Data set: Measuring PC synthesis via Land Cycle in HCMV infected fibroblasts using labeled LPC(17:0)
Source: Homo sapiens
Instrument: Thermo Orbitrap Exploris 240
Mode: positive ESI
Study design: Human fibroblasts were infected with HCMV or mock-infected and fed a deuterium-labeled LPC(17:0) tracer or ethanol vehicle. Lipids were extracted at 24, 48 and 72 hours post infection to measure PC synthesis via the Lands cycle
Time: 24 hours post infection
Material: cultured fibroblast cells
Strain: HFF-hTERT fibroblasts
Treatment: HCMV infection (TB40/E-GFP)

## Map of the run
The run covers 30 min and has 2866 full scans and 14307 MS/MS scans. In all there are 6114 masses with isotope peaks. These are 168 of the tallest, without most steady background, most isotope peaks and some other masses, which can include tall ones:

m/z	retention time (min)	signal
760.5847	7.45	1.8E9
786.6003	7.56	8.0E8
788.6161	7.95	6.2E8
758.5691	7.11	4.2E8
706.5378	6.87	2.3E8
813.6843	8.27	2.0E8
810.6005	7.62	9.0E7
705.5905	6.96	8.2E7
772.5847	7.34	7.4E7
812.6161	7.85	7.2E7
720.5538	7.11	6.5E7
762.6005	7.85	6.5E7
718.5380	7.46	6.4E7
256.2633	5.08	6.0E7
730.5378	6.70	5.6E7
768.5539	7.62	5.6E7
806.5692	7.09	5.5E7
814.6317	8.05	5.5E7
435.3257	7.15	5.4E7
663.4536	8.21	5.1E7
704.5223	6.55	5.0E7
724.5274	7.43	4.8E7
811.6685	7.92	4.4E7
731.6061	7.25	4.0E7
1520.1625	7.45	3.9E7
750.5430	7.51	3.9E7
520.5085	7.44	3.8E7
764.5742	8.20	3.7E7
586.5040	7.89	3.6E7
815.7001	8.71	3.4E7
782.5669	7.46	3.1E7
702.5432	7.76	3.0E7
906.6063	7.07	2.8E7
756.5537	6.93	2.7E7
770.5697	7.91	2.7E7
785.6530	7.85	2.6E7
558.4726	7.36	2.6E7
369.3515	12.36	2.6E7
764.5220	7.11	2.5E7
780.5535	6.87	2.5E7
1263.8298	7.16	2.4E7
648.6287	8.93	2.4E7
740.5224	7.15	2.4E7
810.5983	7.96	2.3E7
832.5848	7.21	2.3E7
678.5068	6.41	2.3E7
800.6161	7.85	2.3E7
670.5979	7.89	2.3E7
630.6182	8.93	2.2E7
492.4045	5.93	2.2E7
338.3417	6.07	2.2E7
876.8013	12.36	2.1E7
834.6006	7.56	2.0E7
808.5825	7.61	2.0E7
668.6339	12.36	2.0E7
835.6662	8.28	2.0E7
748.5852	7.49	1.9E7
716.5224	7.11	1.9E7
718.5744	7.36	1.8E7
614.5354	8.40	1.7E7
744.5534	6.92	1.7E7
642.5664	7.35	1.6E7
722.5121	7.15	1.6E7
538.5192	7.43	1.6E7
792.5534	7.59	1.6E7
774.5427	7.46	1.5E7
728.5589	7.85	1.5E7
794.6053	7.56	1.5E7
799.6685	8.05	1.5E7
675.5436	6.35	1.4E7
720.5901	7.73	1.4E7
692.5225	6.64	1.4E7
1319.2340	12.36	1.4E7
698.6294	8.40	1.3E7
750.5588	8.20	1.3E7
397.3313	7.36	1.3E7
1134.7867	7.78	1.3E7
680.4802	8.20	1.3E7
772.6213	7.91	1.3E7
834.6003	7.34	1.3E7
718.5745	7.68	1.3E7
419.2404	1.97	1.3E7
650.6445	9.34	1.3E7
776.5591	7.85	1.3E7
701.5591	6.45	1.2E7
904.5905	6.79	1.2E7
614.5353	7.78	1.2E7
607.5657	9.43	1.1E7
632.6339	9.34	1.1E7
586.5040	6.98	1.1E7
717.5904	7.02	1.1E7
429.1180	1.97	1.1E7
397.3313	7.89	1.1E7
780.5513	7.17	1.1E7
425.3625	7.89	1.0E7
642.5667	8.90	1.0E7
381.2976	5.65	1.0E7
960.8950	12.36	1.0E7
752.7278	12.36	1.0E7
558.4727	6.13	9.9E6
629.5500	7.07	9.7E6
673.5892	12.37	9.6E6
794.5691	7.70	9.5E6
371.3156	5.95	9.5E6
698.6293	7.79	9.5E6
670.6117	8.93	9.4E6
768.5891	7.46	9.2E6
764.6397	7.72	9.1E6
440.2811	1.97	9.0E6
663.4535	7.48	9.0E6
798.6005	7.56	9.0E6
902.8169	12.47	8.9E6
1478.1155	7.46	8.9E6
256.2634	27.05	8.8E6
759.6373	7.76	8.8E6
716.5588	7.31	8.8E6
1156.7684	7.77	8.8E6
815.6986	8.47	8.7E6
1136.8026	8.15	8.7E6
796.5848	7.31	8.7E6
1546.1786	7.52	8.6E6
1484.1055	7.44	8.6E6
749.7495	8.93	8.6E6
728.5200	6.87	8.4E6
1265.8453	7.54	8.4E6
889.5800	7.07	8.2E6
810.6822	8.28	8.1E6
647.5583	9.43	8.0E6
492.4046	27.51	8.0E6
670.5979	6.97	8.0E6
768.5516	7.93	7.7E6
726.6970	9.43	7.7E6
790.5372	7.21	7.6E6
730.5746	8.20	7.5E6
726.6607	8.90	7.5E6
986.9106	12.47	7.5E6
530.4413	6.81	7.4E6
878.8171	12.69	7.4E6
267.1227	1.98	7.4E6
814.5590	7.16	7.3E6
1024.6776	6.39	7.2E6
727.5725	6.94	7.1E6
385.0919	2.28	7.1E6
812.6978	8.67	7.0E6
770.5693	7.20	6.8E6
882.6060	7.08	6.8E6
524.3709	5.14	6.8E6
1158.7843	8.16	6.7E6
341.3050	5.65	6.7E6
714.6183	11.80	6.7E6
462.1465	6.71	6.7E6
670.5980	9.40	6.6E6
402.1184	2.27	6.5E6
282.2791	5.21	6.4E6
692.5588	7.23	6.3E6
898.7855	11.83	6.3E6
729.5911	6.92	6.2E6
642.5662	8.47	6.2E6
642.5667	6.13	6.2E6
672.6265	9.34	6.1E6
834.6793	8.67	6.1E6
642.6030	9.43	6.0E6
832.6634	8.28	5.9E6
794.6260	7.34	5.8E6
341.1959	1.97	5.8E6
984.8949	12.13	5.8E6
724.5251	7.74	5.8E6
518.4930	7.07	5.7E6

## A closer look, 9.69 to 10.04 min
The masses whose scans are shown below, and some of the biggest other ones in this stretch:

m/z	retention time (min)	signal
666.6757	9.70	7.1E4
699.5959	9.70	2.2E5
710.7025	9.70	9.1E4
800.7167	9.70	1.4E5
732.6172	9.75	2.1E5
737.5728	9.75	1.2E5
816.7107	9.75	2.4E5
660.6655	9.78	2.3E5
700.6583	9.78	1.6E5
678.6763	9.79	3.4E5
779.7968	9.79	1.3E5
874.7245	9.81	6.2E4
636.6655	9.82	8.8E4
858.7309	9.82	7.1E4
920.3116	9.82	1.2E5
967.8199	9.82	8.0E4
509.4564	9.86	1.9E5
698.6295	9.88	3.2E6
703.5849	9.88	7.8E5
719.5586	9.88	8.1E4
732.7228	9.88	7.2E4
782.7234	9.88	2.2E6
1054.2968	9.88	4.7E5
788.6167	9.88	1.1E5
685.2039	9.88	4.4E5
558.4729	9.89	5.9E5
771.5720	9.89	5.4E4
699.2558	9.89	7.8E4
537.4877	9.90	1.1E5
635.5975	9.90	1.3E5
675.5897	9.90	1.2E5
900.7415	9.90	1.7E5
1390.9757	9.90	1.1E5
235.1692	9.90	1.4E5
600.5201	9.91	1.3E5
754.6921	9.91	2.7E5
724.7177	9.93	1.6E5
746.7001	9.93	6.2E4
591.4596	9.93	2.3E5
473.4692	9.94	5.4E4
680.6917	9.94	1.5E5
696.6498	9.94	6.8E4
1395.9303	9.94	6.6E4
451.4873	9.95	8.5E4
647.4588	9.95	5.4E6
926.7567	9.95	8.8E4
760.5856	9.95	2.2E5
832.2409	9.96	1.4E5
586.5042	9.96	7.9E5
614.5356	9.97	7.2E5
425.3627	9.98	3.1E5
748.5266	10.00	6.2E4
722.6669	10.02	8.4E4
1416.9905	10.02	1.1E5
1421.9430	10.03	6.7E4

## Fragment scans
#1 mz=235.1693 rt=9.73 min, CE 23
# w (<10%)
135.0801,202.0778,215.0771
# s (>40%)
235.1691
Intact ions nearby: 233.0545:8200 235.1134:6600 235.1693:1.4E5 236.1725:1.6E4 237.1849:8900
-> Ion formula probably C15H23O2+.

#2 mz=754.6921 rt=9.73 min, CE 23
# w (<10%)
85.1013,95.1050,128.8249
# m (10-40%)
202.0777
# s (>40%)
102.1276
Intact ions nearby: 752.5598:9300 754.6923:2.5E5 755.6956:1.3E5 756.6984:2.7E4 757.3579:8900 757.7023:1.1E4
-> Ion formula probably C46H92NO6+. Confidence 0.82.
Peak formulas, by exact mass: 85.1013: C6H13+

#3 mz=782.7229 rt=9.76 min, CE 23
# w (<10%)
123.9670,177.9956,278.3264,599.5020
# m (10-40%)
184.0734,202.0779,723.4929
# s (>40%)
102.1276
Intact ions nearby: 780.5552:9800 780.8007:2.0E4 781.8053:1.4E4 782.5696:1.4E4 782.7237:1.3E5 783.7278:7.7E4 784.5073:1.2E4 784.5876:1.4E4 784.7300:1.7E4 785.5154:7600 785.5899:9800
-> The ion is C48H96NO6+. Confidence 0.95.

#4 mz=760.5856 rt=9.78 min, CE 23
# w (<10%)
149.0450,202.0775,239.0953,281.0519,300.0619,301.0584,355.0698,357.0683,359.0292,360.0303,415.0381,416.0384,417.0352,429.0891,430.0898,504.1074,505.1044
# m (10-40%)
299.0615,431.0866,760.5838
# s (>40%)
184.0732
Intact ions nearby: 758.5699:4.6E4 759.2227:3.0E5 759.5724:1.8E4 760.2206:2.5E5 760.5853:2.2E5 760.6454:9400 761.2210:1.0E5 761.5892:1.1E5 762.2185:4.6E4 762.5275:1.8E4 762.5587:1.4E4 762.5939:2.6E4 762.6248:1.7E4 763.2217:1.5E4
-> Ion C42H83NO8P+, likely [M+H]+ of C42H82NO8P; structure open. Confidence 0.93. Class: Glycerophospholipids.
Peak formulas, by exact mass: 149.0450: C5H9O5+ | 184.0732: C5H15NO4P+ | 760.5838: precursor

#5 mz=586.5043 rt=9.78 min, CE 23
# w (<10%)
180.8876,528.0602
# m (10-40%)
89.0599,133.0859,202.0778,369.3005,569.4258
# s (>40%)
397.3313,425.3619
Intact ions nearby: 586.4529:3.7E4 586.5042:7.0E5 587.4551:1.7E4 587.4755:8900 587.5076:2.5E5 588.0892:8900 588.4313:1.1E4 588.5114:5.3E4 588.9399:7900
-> Ion formula probably C34H68NO6+.
Peak formulas, by exact mass: 369.3005: C22H41O4+ | 397.3313: C24H45O4+ | 425.3619: C26H49O4+

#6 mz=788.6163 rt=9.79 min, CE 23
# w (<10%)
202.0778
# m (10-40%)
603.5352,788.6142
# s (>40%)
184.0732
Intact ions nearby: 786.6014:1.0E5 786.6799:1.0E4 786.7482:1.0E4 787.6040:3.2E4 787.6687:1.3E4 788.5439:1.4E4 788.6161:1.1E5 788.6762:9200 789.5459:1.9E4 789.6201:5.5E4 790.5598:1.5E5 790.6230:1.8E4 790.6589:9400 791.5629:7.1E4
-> Level 3: PC 36:1 | C44H86NO8P | [M+H]+. Sum composition; the individual chains are not resolved.
Peak formulas, by exact mass: 184.0732: C5H15NO4P+ | 603.5352: C39H71O4+ | 788.6142: precursor

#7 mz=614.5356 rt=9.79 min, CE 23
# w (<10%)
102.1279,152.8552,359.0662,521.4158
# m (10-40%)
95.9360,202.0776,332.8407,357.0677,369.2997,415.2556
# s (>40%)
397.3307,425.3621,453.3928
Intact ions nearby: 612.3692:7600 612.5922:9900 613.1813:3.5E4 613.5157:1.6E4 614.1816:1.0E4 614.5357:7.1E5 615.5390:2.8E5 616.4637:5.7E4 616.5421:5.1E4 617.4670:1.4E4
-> The ion is C36H72NO6+. Confidence 1.00.
Peak formulas, by exact mass: 369.2997: C22H41O4+ | 397.3307: C24H45O4+ | 425.3621: C26H49O4+ | 453.3928: C28H53O4+

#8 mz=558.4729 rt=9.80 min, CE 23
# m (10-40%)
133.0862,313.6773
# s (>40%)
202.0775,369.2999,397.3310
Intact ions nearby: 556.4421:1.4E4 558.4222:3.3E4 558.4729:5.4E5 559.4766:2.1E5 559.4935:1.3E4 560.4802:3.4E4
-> Ion C32H64NO6+, likely [M+NH4]+ of C32H60O6; structure open. Confidence 0.99.
Peak formulas, by exact mass: 369.2999: C22H41O4+ | 397.3310: C24H45O4+
Structure candidates for C32H60O6 [M+NH4]+, most likely first: 2,2-bis(octanoyloxymethyl)butyl decanoate, CCCCCCCCCC(=O)OCC(CC)(COC(=O)CCCCCCC)COC(=O)CCCCCCC (0.08) | other (0.92)

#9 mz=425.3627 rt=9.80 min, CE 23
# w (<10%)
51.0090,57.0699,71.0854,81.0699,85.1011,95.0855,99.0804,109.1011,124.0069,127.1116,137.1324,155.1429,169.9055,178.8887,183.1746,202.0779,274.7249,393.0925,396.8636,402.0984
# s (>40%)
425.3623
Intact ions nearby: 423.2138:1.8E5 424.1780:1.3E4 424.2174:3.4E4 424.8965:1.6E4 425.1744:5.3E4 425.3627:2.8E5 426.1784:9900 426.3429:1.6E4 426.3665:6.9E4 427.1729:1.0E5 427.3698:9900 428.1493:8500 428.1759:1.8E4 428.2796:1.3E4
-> The ion is C26H49O4+. Possibly formed in the source. Confidence 1.00.
Peak formulas, by exact mass: 57.0699: C4H9+ | 71.0854: C5H11+ | 81.0699: C6H9+ | 85.1011: C6H13+ | 95.0855: C7H11+ | 99.0804: C6H11O+ | 109.1011: C8H13+ | 127.1116: C8H15O+ | 137.1324: C10H17+ | 155.1429: C10H19O+ | 183.1746: C12H23O+ | 425.3623: precursor

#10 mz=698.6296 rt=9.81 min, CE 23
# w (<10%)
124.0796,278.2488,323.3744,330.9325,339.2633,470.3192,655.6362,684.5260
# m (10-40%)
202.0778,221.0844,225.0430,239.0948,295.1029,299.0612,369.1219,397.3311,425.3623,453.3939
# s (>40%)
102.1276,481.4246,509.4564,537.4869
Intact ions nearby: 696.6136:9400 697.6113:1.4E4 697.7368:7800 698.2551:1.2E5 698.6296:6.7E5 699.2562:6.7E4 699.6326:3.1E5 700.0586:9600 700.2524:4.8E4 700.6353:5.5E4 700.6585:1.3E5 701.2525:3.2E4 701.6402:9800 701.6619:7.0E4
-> The ion is C42H84NO6+. Confidence 0.99. Class: Glycerolipids.
Peak formulas, by exact mass: 397.3311: C24H45O4+ | 425.3623: C26H49O4+ | 453.3939: C28H53O4+ | 481.4246: C30H57O4+ | 509.4564: C32H61O4+ | 537.4869: C34H65O4+

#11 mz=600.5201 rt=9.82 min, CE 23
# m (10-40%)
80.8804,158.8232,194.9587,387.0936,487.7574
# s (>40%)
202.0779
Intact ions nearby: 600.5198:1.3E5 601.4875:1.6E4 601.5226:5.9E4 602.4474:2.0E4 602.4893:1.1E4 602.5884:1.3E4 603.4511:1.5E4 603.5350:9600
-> Ion formula probably C35H70NO6+. This scan alone may not settle the call. Much of the strong signal is not assigned to this ion.

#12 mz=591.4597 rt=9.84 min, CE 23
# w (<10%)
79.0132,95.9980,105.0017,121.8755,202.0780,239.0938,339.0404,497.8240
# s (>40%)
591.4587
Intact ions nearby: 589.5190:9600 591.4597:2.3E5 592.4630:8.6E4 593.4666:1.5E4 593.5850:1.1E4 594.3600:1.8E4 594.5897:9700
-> Ion formula probably C34H64NaO6+. This scan alone may not settle the call.

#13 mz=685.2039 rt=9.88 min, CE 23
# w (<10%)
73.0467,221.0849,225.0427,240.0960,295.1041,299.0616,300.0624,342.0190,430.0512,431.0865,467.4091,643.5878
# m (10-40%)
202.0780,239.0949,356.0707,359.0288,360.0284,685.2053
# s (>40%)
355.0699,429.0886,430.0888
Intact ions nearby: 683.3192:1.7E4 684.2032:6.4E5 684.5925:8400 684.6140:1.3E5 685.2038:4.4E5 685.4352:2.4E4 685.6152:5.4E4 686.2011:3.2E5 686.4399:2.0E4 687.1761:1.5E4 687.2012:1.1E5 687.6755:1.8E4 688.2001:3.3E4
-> Reads as siloxane background ion. Confidence 0.95.

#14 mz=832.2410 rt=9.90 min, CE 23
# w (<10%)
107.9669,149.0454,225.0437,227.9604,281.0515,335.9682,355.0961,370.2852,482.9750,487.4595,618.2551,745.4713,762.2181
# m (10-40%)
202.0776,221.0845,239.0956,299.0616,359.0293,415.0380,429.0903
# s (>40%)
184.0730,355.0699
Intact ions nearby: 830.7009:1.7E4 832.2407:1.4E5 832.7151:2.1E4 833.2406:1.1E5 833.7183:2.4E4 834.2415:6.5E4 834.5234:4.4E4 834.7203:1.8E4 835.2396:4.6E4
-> Reads as siloxane background ion. Confidence 0.95.

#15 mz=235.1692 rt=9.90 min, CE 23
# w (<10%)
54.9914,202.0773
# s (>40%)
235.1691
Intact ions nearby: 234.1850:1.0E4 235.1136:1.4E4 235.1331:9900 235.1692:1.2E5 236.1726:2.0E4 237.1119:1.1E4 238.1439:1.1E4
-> Ion formula probably C15H23O2+. This scan alone may not settle the call.

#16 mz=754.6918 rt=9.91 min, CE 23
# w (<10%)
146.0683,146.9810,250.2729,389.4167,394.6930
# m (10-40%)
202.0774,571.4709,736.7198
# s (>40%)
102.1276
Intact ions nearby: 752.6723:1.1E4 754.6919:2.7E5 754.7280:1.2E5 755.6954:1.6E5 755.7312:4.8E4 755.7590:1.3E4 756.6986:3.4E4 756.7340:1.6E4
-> Ion formula probably C46H92NO6+. Confidence 0.70.

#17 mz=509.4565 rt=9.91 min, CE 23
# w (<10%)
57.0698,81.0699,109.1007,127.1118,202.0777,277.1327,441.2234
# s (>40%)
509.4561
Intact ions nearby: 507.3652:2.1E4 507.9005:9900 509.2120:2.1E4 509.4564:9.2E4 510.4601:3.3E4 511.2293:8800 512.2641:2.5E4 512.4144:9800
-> Elutes with scan 10, which has this ion among its fragments, so it may be a piece formed before the scan. Going by this scan only: Ion formula probably C32H61O4+. This scan alone may not settle the call. Confidence 0.72.
Peak formulas, by exact mass: 57.0698: C4H9+ | 81.0699: C6H9+ | 109.1007: C8H13+ | 127.1118: C8H15O+ | 509.4561: precursor

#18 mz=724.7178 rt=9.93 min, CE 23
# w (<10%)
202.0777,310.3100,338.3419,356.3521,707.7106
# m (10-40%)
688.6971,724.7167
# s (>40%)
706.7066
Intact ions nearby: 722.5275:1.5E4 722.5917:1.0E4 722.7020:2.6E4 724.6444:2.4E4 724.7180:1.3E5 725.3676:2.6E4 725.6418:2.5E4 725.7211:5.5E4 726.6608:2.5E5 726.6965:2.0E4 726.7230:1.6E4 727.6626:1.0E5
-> Precursor loses H2O to 706.7066, 2 H2O to 688.6971.

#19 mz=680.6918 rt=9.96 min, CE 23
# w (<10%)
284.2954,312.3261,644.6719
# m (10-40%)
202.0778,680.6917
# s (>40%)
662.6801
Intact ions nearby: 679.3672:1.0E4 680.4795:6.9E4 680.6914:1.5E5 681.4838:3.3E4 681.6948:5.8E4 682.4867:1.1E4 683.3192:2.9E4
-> A weak lead: Cer 44:0;O2, C44H89NO3, [M+H]+. Confidence 0.61.
Peak formulas, by exact mass: 284.2954: C18H38NO+ | 312.3261: C20H42NO+ | 644.6719: C44H86NO+ (loss of 2 H2O) | 662.6801: C44H88NO2+ (loss of H2O) | 680.6917: precursor

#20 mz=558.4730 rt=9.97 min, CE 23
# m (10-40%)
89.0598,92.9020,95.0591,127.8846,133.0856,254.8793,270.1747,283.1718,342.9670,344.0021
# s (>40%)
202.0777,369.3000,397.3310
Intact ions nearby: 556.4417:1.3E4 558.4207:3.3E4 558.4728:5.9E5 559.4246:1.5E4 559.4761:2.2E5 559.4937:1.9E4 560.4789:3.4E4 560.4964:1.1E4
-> Ion C32H64NO6+, likely [M+NH4]+ of C32H60O6; structure open. Confidence 0.96.
Peak formulas, by exact mass: 369.3000: C22H41O4+ | 397.3310: C24H45O4+
Structure candidates for C32H60O6 [M+NH4]+, most likely first: 2,2-bis(octanoyloxymethyl)butyl decanoate, CCCCCCCCCC(=O)OCC(CC)(COC(=O)CCCCCCC)COC(=O)CCCCCCC (0.08) | other (0.92)

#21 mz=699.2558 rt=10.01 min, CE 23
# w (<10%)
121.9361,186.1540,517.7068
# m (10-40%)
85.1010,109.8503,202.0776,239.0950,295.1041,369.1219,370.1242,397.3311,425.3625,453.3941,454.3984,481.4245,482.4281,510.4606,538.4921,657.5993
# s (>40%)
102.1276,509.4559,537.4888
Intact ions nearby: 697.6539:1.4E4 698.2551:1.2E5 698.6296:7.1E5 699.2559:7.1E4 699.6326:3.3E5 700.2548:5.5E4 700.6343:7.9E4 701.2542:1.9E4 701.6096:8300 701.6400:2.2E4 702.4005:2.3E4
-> Not annotated. The spectrum may be mixed.

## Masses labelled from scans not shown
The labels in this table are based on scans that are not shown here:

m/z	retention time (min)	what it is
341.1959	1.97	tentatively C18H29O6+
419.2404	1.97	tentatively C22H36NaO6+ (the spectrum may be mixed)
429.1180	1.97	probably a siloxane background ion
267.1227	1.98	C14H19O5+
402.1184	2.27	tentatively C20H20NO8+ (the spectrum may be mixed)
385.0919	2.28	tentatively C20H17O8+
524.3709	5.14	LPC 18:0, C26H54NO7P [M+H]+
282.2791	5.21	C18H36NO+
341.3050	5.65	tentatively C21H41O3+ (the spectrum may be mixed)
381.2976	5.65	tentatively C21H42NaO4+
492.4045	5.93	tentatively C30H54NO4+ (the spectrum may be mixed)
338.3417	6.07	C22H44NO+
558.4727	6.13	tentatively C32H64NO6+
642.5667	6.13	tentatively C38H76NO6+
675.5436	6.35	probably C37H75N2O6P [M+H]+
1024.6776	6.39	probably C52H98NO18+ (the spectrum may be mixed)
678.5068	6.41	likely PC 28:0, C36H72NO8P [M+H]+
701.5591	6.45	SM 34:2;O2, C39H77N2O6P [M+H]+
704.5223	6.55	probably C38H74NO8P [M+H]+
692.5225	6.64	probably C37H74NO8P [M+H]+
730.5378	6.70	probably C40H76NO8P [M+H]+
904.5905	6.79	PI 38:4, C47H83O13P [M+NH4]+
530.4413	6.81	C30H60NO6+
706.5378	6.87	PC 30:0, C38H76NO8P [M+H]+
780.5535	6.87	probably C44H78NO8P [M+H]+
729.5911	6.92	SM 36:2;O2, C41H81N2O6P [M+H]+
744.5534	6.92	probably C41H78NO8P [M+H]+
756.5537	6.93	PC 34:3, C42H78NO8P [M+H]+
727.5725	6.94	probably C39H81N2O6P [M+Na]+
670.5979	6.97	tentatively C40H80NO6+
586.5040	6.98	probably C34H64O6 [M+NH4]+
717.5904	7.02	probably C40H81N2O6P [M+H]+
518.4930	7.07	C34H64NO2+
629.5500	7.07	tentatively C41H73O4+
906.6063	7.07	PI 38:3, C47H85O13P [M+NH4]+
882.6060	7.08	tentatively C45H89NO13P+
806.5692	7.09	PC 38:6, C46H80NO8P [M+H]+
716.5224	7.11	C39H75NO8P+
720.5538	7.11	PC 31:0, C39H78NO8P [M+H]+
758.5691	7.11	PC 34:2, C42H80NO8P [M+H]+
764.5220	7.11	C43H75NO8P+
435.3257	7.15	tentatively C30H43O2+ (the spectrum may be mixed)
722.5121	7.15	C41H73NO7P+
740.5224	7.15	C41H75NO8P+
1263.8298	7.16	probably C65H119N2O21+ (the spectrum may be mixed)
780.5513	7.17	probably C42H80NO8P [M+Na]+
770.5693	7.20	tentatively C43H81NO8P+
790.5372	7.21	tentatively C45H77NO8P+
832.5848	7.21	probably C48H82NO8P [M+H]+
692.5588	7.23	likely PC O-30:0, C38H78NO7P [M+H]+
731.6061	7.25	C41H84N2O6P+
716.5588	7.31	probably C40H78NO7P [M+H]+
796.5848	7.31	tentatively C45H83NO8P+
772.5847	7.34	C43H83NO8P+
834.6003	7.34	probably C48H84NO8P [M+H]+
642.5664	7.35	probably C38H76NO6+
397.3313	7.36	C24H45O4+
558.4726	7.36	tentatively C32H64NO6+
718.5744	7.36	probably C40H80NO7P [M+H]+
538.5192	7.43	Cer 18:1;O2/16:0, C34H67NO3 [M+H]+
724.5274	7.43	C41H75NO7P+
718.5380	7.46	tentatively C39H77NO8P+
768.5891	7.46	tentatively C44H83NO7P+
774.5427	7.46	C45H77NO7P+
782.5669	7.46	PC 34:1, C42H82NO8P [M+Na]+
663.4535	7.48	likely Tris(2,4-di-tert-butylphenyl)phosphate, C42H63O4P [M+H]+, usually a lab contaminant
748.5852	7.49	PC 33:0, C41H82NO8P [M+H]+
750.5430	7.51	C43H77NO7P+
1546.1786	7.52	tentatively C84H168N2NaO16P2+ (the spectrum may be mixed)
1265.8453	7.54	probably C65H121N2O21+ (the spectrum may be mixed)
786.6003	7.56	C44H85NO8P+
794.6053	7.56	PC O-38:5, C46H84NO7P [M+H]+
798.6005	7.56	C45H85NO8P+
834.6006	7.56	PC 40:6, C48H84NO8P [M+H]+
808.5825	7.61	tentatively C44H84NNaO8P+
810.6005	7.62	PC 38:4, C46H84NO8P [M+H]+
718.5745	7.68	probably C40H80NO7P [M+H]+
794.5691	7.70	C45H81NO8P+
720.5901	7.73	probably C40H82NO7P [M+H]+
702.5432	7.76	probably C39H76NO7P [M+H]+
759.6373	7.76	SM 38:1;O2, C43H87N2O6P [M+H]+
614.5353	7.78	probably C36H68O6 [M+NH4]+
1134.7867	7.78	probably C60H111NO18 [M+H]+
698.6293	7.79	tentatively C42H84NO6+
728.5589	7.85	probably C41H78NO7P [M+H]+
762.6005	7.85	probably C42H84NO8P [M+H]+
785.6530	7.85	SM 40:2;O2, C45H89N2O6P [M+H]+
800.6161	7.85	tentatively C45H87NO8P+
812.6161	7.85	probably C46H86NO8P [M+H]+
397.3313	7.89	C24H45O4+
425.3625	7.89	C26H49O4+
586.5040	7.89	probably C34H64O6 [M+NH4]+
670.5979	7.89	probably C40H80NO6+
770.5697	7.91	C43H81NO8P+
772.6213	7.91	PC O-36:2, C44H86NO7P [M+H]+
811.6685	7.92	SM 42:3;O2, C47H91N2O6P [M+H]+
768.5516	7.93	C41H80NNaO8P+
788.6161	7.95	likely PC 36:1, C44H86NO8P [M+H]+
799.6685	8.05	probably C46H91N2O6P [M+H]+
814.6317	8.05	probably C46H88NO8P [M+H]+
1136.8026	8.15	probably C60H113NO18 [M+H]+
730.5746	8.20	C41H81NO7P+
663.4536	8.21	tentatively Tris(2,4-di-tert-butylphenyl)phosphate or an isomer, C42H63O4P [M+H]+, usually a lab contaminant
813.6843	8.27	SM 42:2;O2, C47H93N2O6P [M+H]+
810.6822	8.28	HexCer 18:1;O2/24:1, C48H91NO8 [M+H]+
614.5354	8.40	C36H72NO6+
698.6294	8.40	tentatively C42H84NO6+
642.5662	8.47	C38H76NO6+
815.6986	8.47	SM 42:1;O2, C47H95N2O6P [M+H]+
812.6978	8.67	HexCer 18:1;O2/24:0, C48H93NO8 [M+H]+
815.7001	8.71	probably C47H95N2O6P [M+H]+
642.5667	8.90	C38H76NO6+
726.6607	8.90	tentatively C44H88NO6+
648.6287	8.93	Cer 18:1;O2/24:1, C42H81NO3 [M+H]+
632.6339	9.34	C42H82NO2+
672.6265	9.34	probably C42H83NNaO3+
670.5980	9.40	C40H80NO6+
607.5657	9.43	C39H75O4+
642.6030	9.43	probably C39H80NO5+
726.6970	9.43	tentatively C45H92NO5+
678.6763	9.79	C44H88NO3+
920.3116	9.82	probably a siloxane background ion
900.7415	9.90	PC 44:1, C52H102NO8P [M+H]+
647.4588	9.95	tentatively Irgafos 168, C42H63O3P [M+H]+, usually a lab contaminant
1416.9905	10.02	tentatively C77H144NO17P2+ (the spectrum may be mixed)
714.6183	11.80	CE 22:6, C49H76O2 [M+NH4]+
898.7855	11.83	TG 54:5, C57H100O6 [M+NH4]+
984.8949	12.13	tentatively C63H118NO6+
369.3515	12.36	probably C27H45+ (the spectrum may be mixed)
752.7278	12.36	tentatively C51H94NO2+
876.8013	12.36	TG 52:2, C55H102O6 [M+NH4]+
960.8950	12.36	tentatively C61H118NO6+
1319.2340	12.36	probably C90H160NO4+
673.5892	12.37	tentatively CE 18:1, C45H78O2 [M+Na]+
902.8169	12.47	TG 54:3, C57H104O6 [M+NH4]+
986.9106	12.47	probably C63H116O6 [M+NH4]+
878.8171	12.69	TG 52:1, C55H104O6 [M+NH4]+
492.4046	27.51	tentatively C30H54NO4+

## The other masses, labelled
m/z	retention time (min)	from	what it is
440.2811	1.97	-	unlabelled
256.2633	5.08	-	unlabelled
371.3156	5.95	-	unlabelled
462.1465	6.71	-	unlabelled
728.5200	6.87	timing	probably [M+Na]+ of the molecule that gives 706.5378 (PC 30:0)
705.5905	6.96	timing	probably [M+H]+ of the molecule that gives 727.5725 (C39H81N2O6P)
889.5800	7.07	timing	probably [M+H]+ of the molecule that gives 906.6063 (PI 38:3)
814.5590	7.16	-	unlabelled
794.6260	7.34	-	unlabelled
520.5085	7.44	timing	probably [M+H-H2O]+ of the molecule that gives 538.5192 (Cer 18:1;O2/16:0)
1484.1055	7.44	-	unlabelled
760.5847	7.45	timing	probably [M+H]+ of the molecule that gives 782.5669 (PC 34:1)
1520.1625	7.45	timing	probably [2M+H]+ of the molecule that gives 782.5669 (PC 34:1)
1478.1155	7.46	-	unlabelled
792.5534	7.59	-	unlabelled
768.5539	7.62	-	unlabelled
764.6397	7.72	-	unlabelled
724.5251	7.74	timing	probably [M+Na]+ of the molecule that gives 702.5432 (C39H76NO7P)
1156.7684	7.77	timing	probably [M+Na]+ of the molecule that gives 1134.7867 (C60H111NO18)
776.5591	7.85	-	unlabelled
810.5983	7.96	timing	probably [M+Na]+ of the molecule that gives 788.6161 (likely PC 36:1)
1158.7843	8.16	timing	probably [M+Na]+ of the molecule that gives 1136.8026 (C60H113NO18)
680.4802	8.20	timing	probably [M+NH4]+ of the molecule that gives 663.4536 (tentatively Tris(2,4-di-tert-butylphenyl)phosphate or an isomer), usually a lab contaminant
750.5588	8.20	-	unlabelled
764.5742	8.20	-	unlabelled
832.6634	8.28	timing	probably [M+Na]+ of the molecule that gives 810.6822 (HexCer 18:1;O2/24:1)
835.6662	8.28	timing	probably [M+Na]+ of the molecule that gives 813.6843 (SM 42:2;O2)
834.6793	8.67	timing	probably [M+Na]+ of the molecule that gives 812.6978 (HexCer 18:1;O2/24:0)
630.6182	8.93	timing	probably [M+H-H2O]+ of the molecule that gives 648.6287 (Cer 18:1;O2/24:1)
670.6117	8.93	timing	probably [M+Na]+ of the molecule that gives 648.6287 (Cer 18:1;O2/24:1)
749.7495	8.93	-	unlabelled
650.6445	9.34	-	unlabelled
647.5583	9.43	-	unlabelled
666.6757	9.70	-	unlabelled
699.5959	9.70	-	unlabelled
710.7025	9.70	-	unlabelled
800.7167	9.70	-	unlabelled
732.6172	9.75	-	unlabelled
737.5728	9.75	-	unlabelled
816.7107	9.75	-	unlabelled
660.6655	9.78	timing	probably [M+H-H2O]+ of the molecule that gives 678.6763 (C44H87NO3)
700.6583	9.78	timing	probably [M+Na]+ of the molecule that gives 678.6763 (C44H87NO3)
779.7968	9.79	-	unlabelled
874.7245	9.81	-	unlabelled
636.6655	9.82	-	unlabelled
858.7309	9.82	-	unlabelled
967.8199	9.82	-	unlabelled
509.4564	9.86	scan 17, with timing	C32H61O4+, probably an in-source fragment of the molecule that gives 698.6295 (C42H80O6)
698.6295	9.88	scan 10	C42H84NO6+, which with 703.5849, 719.5586, 509.4564 and 537.4877 fits [M+NH4]+ of C42H80O6
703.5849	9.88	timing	probably [M+Na]+ of the molecule that gives 698.6295 (C42H80O6)
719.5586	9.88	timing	probably [M+K]+ of the molecule that gives 698.6295 (C42H80O6)
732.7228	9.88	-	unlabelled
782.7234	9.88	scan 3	C48H96NO6+
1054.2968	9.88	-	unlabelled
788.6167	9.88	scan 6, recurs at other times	PC 36:1, C44H86NO8P [M+H]+ (perhaps background, or a peak's tail)
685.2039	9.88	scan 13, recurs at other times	probably a siloxane background ion (perhaps background, or a peak's tail)
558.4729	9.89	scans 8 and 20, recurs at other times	probably C32H60O6 [M+NH4]+ (perhaps background, or a peak's tail)
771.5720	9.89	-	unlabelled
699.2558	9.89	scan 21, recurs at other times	unlabelled (perhaps background, or a peak's tail)
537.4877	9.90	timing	probably an in-source fragment of the molecule that gives 698.6295 (C42H80O6)
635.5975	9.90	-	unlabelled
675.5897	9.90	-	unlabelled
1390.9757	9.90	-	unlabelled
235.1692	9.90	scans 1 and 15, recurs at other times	tentatively C15H23O2+ (perhaps background, or a peak's tail)
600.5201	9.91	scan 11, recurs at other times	tentatively C35H70NO6+ (the spectrum may be mixed) (perhaps background, or a peak's tail)
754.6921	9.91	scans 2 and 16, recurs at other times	tentatively C46H92NO6+ (perhaps background, or a peak's tail)
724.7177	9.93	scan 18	unlabelled
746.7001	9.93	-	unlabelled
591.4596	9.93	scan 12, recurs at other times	tentatively C34H64NaO6+ (perhaps background, or a peak's tail)
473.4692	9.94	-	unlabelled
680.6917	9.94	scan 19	tentatively Cer 44:0;O2, C44H89NO3 [M+H]+
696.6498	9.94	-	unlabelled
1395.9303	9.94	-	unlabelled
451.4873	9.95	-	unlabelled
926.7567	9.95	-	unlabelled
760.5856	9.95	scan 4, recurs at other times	probably C42H82NO8P [M+H]+ (perhaps background, or a peak's tail)
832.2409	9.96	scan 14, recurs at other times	probably a siloxane background ion (perhaps background, or a peak's tail)
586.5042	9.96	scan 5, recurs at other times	tentatively C34H68NO6+ (perhaps background, or a peak's tail)
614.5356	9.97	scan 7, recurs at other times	C36H72NO6+ (perhaps background, or a peak's tail)
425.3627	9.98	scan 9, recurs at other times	C26H49O4+ (perhaps background, or a peak's tail)
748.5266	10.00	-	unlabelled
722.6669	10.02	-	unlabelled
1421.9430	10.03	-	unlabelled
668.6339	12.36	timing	probably [M+NH4]+ of the molecule that gives 673.5892 (tentatively CE 18:1)
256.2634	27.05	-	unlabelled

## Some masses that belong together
- At 6.87 min, 2 masses probably come from one molecule, PC 30:0 (C38H76NO8P): 706.5378 [M+H]+ and 728.5200 [M+Na]+.
- At 6.94 min, 2 masses probably come from one molecule, C39H81N2O6P: 727.5725 [M+Na]+ and 705.5905 [M+H]+.
- At 7.07 min, 2 masses probably come from one molecule, PI 38:3 (C47H85O13P): 906.6063 [M+NH4]+ and 889.5800 [M+H]+.
- At 7.43 min, 2 masses probably come from one molecule, Cer 18:1;O2/16:0 (C34H67NO3): 538.5192 [M+H]+ and 520.5085 [M+H-H2O]+.
- At 7.46 min, 3 masses probably come from one molecule, PC 34:1 (C42H82NO8P): 782.5669 [M+Na]+, 760.5847 [M+H]+ and 1520.1625 [2M+H]+.
- At 7.76 min, 2 masses probably come from one molecule, C39H76NO7P: 702.5432 [M+H]+ and 724.5251 [M+Na]+.
- At 7.78 min, 2 masses probably come from one molecule, C60H111NO18: 1134.7867 [M+H]+ and 1156.7684 [M+Na]+.
- At 7.95 min, 2 masses probably come from one molecule, likely PC 36:1 (C44H86NO8P): 788.6161 [M+H]+ and 810.5983 [M+Na]+.
- At 8.15 min, 2 masses probably come from one molecule, C60H113NO18: 1136.8026 [M+H]+ and 1158.7843 [M+Na]+.
- At 8.21 min, 2 masses probably come from one molecule, tentatively Tris(2,4-di-tert-butylphenyl)phosphate or an isomer (C42H63O4P), usually a lab contaminant: 663.4536 [M+H]+ and 680.4802 [M+NH4]+.
- At 8.27 min, 2 masses probably come from one molecule, SM 42:2;O2 (C47H93N2O6P): 813.6843 [M+H]+ and 835.6662 [M+Na]+.
- At 8.28 min, 2 masses probably come from one molecule, HexCer 18:1;O2/24:1 (C48H91NO8): 810.6822 [M+H]+ and 832.6634 [M+Na]+.
- At 8.67 min, 2 masses probably come from one molecule, HexCer 18:1;O2/24:0 (C48H93NO8): 812.6978 [M+H]+ and 834.6793 [M+Na]+.
- At 8.93 min, 3 masses probably come from one molecule, Cer 18:1;O2/24:1 (C42H81NO3): 648.6287 [M+H]+, 670.6117 [M+Na]+ and 630.6182 [M+H-H2O]+.
- At 9.79 min, 3 masses probably come from one molecule, C44H87NO3: 678.6763 [M+H]+, 700.6583 [M+Na]+ and 660.6655 [M+H-H2O]+.
- At 9.88 min, 5 masses probably come from one molecule, C42H80O6: 698.6295 [M+NH4]+, 703.5849 [M+Na]+, 719.5586 [M+K]+, 509.4564 fragment and 537.4877 fragment.
- At 12.37 min, 2 masses probably come from one molecule, tentatively CE 18:1 (C45H78O2): 673.5892 [M+Na]+ and 668.6339 [M+NH4]+.